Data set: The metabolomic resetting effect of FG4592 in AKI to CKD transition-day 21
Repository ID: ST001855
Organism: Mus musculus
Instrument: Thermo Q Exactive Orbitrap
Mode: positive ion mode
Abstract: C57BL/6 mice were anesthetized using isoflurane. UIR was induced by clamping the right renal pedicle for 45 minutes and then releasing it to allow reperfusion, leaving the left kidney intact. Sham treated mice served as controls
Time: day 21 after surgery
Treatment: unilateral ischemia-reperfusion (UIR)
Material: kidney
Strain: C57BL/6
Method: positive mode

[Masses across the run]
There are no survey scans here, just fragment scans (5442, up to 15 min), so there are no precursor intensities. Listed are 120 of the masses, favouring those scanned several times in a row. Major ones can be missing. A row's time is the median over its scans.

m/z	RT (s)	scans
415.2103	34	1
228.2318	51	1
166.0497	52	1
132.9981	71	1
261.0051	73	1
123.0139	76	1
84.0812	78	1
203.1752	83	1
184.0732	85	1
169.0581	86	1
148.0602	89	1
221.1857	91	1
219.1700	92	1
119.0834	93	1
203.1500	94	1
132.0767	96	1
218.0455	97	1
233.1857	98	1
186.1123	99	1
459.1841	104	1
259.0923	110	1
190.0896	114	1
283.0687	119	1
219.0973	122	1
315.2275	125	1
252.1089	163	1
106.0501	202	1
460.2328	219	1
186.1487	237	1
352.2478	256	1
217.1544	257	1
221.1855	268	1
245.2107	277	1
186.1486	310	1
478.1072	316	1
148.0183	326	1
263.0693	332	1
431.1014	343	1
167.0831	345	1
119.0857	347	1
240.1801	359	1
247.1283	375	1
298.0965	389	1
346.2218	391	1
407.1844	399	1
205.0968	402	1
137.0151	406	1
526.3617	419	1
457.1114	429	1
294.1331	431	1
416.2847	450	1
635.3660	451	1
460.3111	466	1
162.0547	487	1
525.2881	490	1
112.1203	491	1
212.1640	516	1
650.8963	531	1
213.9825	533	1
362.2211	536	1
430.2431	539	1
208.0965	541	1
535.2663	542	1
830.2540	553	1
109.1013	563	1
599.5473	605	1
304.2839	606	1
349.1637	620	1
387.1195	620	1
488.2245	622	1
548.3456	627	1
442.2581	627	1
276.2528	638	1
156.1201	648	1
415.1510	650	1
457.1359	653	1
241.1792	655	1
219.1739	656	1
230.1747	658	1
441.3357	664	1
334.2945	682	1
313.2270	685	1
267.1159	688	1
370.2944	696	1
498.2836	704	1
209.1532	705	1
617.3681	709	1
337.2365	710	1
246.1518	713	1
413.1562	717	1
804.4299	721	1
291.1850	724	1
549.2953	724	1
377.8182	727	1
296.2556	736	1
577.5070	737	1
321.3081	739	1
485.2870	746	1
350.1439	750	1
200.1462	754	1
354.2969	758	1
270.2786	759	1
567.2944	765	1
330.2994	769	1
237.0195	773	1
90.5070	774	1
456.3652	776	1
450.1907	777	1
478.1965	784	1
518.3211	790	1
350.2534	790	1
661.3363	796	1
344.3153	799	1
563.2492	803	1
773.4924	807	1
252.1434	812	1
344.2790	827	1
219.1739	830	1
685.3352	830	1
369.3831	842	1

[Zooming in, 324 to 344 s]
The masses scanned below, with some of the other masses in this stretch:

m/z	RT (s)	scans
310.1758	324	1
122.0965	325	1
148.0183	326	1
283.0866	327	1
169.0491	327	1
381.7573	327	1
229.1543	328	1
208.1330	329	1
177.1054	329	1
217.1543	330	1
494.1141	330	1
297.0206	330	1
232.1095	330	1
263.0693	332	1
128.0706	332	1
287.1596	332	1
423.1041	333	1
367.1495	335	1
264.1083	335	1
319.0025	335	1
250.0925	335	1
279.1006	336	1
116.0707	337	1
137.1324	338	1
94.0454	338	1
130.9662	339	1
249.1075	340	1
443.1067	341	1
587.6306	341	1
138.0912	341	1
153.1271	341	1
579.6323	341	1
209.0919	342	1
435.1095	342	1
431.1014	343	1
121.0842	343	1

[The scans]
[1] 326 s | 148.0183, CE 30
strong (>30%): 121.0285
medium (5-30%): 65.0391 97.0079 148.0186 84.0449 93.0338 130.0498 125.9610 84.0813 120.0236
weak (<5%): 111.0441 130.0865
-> Fragments with one fitting formula: 84.0449 C4H6NO+, 65.0391 C5H5+. The spectrum may be mixed.

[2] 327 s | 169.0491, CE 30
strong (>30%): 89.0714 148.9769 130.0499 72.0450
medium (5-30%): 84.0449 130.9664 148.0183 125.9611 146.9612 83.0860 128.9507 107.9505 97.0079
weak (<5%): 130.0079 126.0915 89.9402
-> Ion formula probably C8H9O4+. Another ion of the same compound would help confirm this. Some main peaks are unassigned, so the spectrum may be mixed. The spectrum may be mixed.

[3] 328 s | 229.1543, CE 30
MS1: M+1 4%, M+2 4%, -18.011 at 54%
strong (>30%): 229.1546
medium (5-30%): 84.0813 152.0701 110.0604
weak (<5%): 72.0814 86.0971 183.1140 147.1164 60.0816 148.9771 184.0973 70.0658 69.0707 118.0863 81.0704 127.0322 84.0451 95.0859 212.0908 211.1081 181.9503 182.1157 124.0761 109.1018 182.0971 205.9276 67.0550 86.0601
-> Composition C11H21N2O3+; not identified further. (p = 0.94).
Peak assignments: 60.0816 C3H10N+; 67.0550 C5H7+; 69.0707 C5H9+; 70.0658 C4H8N+; 72.0814 C4H10N+; 81.0704 C6H9+; 84.0451 C4H6NO+; 84.0813 C5H10N+; 86.0601 C4H8NO+; 86.0971 C5H12N+; 95.0859 C7H11+; 109.1018 C8H13+; 110.0604 C6H8NO+; 118.0863 C5H12NO2+; 124.0761 C7H10NO+; 152.0701 C8H10NO2+; 183.1140 C9H15N2O2+ (C2H6O lost); 184.0973 C9H14NO3+ (C2H7N lost); 229.1546 precursor
Chance of each structure for C11H17NO3 [M+NH4]+: isoproterenol, CC(C)NCC(O)c1ccc(O)c(O)c1 15%; not listed 85%

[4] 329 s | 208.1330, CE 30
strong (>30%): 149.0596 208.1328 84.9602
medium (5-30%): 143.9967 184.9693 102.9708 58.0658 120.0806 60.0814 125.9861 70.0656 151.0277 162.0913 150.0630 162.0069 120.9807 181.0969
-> Composition C12H18NO2+; not identified further. (p = 1.00).
Peak assignments: 58.0658 C3H8N+; 60.0814 C3H10N+; 70.0656 C4H8N+; 120.0806 C8H10N+ (C4H8O2 lost); 149.0596 C9H9O2+ (C3H9N lost); 162.0913 C10H12NO+ (C2H6O lost); 208.1328 precursor

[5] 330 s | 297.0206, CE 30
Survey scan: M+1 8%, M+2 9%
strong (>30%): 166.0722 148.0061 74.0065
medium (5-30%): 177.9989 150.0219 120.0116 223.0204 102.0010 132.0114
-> [M+H]+ of C8H12N2O6S2; best candidate, uncertain: O=CNC(CSSCC(NC=O)C(=O)O)C(=O)O. (p = 0.53). Class: Carboxylic acids and derivatives.
Peak assignments: 74.0065 C2H4NS+; 102.0010 C3H4NOS+; 120.0116 C3H6NO2S+; 132.0114 C4H6NO2S+; 148.0061 C4H6NO3S+; 150.0219 C4H8NO3S+; 166.0722 C5H12NO5+; 177.9989 C5H8NO2S2+; 223.0204 C6H11N2O3S2+ (C2H2O3 lost)
Chance of each structure for C8H12N2O6S2 [M+H]+: O=CNC(CSSCC(NC=O)C(=O)O)C(=O)O 53%; not listed 47%

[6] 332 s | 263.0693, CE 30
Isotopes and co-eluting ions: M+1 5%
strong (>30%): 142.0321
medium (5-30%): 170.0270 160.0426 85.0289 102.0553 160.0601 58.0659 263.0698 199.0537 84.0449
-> C9H15N2O5S+; most likely C9H14N2O5S as [M+H]+. No structure assigned. (p = 0.84). Class: Carboxylic acids and derivatives.
Peak assignments: 58.0659 C3H8N+; 84.0449 C4H6NO+; 85.0289 C4H5O2+; 102.0553 C4H8NO2+; 142.0321 C6H8NOS+; 160.0426 C6H10NO2S+; 160.0601 C6H10NO4+; 170.0270 C7H8NO2S+ (C2H7NO3 lost); 199.0537 C8H11N2O2S+ (CH2O2 + H2O lost); 263.0698 precursor
Chance of each structure for C9H14N2O5S [M+H]+: O=CCCC(=O)NC(CS)C(=O)NCC(=O)O (in silico) 20%; not listed 80%

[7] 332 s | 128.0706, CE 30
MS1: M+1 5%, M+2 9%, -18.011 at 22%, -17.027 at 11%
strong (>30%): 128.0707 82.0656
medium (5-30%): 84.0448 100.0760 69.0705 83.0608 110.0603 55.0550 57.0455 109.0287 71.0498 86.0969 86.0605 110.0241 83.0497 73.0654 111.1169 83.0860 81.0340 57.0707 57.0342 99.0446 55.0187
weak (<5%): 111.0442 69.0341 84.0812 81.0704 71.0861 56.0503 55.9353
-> Ion formula probably C6H10NO2+. (p = 0.81).
Peak assignments: 55.0187 C3H3O+ (C3H7NO lost); 55.0550 C4H7+ (C2H3NO2 lost); 56.0503 C3H6N+ (C3H4O2 lost); 57.0342 C3H5O+ (C3H5NO lost); 57.0707 C4H9+ (C2HNO2 lost); 69.0341 C4H5O+ (C2H5NO lost); 69.0705 C5H9+ (CHNO2 lost); 71.0498 C4H7O+ (C2H3NO lost); 73.0654 C4H9O+ (C2HNO lost); 81.0340 C5H5O+ (CH5NO lost); 82.0656 C5H8N+ (CH2O2 lost); 83.0497 C5H7O+ (CH3NO lost); 84.0448 C4H6NO+ (C2H4O lost); 84.0812 C5H10N+ (CO2 lost); 86.0605 C4H8NO+ (C2H2O lost); 99.0446 C5H7O2+ (CH3N lost); 100.0760 C5H10NO+ (CO lost); 110.0603 C6H8NO+ (H2O lost); 111.0442 C6H7O2+ (NH3 lost); 128.0707 precursor

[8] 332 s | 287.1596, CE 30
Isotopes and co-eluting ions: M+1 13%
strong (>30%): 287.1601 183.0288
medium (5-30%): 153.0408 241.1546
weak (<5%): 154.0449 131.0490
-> Ion formula probably C13H23N2O5+. Another ion of the same compound would help confirm this.

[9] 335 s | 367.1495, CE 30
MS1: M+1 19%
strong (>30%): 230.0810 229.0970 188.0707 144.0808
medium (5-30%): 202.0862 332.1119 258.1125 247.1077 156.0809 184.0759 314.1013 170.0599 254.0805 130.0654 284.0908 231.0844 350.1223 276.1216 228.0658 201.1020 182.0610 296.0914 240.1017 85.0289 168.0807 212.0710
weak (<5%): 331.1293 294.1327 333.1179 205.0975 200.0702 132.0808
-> Likely 1-beta-D-Glucopyranosyl-L-tryptophan, NC(Cc1cn(C2OC(CO)C(O)C(O)C2O)c2ccccc12)C(=O)O or a close isomer (C17H22N2O7, [M+H]+). (p = 0.75).
Peak assignments: 85.0289 C4H5O2+; 130.0654 C9H8N+; 132.0808 C9H10N+; 144.0808 C10H10N+; 156.0809 C11H10N+; 168.0807 C12H10N+; 170.0599 C11H8NO+; 182.0610 C12H8NO+; 184.0759 C12H10NO+; 188.0707 C11H10NO2+; 200.0702 C12H10NO2+; 201.1020 C12H13N2O+; 202.0862 C12H12NO2+; 205.0975 C11H13N2O2+; 229.0970 C13H13N2O2+; 230.0810 C13H12NO3+; 240.1017 C15H14NO2+; 247.1077 C13H15N2O3+; 258.1125 C15H16NO3+; 296.0914 C17H14NO4+; 331.1293 C17H19N2O5+ (2 H2O lost)

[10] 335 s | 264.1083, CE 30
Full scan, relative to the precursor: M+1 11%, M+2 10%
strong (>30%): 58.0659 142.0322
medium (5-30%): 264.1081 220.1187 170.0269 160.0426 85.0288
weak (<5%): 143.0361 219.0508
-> Ion formula probably C11H14N5O3+. Another ion of the same compound would help confirm this. (p = 0.74).
Peak assignments: 58.0659 C3H8N+; 85.0288 C4H5O2+; 219.0508 C9H7N4O3+ (C2H7N lost); 264.1081 precursor

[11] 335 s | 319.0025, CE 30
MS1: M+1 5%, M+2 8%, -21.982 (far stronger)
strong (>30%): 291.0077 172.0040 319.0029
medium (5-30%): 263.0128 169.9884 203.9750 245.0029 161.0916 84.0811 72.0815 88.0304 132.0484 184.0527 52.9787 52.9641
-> Appears at about the same time as scan 5, and the two masses fit one molecule, C8H12N2O6S2, as [M+H]+ there and [M+Na]+ here. The ion is then C8H12N2NaO6S2+.
Peak assignments: 72.0815 C4H10N+; 84.0811 C5H10N+; 132.0484 C5H10NOS+; 169.9884 C4H5NNaO3S+; 172.0040 C4H7NNaO3S+; 245.0029 C6H10N2NaO3S2+ (C2H2O3 lost); 263.0128 C6H12N2NaO4S2+ (C2O2 lost); 291.0077 C7H12N2NaO5S2+ (CO lost); 319.0029 precursor

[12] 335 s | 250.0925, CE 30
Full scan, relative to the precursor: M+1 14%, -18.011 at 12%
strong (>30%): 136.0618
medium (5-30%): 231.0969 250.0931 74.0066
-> Composition C10H12N5O3+; not identified further. (p = 1.00).
Peak assignments: 136.0618 C5H6N5+; 250.0931 precursor

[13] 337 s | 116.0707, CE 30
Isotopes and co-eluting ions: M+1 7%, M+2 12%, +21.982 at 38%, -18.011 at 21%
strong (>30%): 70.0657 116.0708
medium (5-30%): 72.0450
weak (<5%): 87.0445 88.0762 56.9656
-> Likely Proline, O=C(O)C1CCCN1 (C5H9NO2, [M+H]+). (p = 0.81). Class: Carboxylic acids and derivatives.
Peak assignments: 70.0657 C4H8N+ pyrrolinium (proline/pyrrolidine immonium); 72.0450 C3H6NO+ (C2H4O lost); 87.0445 C4H7O2+ (CH3N lost); 88.0762 C4H10NO+ (CO lost); 116.0708 precursor
Chance of each structure for C5H9NO2 [M+H]+: Proline, O=C(O)C1CCCN1 81%; not listed 19%

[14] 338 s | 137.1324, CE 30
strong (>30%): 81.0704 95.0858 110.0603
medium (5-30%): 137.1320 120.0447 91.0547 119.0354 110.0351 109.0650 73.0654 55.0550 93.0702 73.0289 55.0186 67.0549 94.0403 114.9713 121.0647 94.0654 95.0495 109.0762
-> Composition C10H17+; not identified further. The spectrum may be mixed.

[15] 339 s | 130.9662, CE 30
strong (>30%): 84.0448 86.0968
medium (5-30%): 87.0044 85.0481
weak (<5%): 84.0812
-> Unassigned. The spectrum may be mixed.

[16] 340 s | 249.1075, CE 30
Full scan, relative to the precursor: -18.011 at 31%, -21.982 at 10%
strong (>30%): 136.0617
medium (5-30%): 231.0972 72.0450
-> C9H17N2O6+; most likely C9H16N2O6 as [M+H]+. No structure assigned. A better scan would help confirm this. (p = 0.80).
Peak assignments: 72.0450 C3H6NO+; 136.0617 C4H10NO4+; 231.0972 C9H15N2O5+ (H2O lost)

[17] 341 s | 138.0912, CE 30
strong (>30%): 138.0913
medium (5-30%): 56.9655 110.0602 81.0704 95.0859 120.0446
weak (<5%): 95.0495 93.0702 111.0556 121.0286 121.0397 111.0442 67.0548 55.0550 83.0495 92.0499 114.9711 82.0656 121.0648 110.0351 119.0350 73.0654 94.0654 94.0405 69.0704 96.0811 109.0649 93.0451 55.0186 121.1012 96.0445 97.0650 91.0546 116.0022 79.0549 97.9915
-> Composition C8H12NO+; not identified further. (p = 0.93) The spectrum may be mixed.
Peak assignments: 55.0186 C3H3O+ (C5H9N lost); 55.0550 C4H7+ (C4H5NO lost); 67.0548 C5H7+ (C3H5NO lost); 69.0704 C5H9+ (C3H3NO lost); 73.0654 C4H9O+ (C4H3N lost); 79.0549 C6H7+ (C2H5NO lost); 81.0704 C6H9+ (C2H3NO lost); 82.0656 C5H8N+ (C3H4O lost); 83.0495 C5H7O+ (C3H5N lost); 91.0546 C7H7+ (CH5NO lost); 92.0499 C6H6N+ (C2H6O lost); 93.0702 C7H9+ (CH3NO lost); 94.0654 C6H8N+ (C2H4O lost); 95.0495 C6H7O+ (C2H5N lost); 95.0859 C7H11+ (HNCO lost); 96.0445 C5H6NO+ (C3H6 lost); 96.0811 C6H10N+ (C2H2O lost); 97.0650 C6H9O+ (C2H3N lost); 109.0649 C7H9O+ (CH3N lost); 110.0602 C6H8NO+ (C2H4 lost); 121.0648 C8H9O+ (NH3 lost); 138.0913 precursor
Chance of each structure for C8H11NO [M+H]+: Tyramine, NCCc1ccc(O)cc1 8%; 4-Methoxybenzylamine, COc1ccc(CN)cc1 3%; not listed 89%

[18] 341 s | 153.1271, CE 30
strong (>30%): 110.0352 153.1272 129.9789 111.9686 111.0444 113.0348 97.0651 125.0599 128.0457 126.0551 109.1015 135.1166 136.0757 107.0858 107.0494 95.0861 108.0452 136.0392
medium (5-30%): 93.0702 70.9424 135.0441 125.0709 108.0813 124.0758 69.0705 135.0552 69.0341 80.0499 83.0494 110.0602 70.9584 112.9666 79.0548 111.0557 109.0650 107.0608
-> Composition C10H17O+; not identified further. The spectrum may be mixed.

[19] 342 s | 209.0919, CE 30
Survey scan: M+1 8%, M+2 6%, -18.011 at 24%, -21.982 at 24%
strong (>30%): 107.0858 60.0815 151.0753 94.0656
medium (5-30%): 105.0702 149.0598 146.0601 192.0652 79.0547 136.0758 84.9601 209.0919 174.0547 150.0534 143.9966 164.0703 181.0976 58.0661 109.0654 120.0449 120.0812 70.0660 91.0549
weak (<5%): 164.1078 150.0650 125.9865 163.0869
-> [M+H]+ of C10H12N2O3; a weak lead is Kynurenine, Nc1ccccc1C(=O)CC(N)C(=O)O or something close to it. (p = 0.69).
Peak assignments: 58.0661 C3H8N+; 70.0660 C4H8N+; 79.0547 C6H7+; 91.0549 C7H7+; 94.0656 C6H8N+; 105.0702 C8H9+; 107.0858 C8H11+; 109.0654 C7H9O+; 120.0449 C7H6NO+ (C3H7NO2 lost); 120.0812 C8H10N+ (C2H3NO3 lost); 136.0758 C8H10NO+ (C2H3NO2 lost); 146.0601 C9H8NO+ (CH5NO2 lost); 149.0598 C9H9O2+ (CH4N2O lost); 151.0753 C9H11O2+ (CH2N2O lost); 163.0869 C9H11N2O+ (CH2O2 lost); 164.0703 C9H10NO2+ (CH3NO lost); 174.0547 C10H8NO2+ (H2O + NH3 lost); 181.0976 C9H13N2O2+ (CO lost); 192.0652 C10H10NO3+ (NH3 lost); 209.0919 precursor
Chance of each structure for C10H12N2O3 [M+H]+: Kynurenine, Nc1ccccc1C(=O)CC(N)C(=O)O 33%; not listed 67%

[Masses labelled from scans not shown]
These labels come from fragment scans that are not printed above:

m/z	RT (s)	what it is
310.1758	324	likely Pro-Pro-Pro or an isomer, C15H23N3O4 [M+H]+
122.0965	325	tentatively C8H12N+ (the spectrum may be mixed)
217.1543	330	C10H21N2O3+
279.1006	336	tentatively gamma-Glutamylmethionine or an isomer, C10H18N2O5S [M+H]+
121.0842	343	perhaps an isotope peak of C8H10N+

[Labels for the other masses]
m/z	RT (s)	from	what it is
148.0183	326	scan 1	unknown
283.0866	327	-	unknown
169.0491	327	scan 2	tentatively C8H9O4+ (the spectrum may be mixed)
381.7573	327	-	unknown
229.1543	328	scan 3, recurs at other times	C11H21N2O3+ (perhaps background, or a peak's tail)
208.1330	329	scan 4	C12H18NO2+
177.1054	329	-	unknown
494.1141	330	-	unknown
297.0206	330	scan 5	tentatively O=CNC(CSSCC(NC=O)C(=O)O)C(=O)O, C8H12N2O6S2 [M+H]+
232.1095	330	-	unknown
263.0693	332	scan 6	probably C9H14N2O5S [M+H]+
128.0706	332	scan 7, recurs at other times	tentatively C6H10NO2+ (perhaps background, or a peak's tail)
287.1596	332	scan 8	tentatively C13H23N2O5+
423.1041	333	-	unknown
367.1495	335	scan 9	likely 1-beta-D-Glucopyranosyl-L-tryptophan or an isomer, C17H22N2O7 [M+H]+
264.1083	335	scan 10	tentatively C11H14N5O3+
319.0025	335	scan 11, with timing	probably [M+Na]+ of the molecule that gives 297.0206 (tentatively O=CNC(CSSCC(NC=O)C(=O)O)C(=O)O)
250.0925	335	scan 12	C10H12N5O3+
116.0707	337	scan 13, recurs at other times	likely Proline, C5H9NO2 [M+H]+ (perhaps background, or a peak's tail)
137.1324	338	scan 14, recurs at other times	probably C10H17+ (the spectrum may be mixed) (perhaps background, or a peak's tail)
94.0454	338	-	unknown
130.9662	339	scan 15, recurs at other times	unknown (perhaps background, or a peak's tail)
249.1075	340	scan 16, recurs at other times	probably C9H16N2O6 [M+H]+ (perhaps background, or a peak's tail)
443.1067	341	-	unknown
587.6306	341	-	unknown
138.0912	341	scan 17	C8H12NO+ (the spectrum may be mixed)
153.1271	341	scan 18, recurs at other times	probably C10H17O+ (the spectrum may be mixed) (perhaps background, or a peak's tail)
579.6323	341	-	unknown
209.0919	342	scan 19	tentatively Kynurenine or an isomer, C10H12N2O3 [M+H]+
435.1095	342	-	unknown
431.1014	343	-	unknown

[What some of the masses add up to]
- At 330 s, 2 masses probably come from one molecule, tentatively O=CNC(CSSCC(NC=O)C(=O)O)C(=O)O (C8H12N2O6S2): 297.0206 [M+H]+ and 319.0025 [M+Na]+.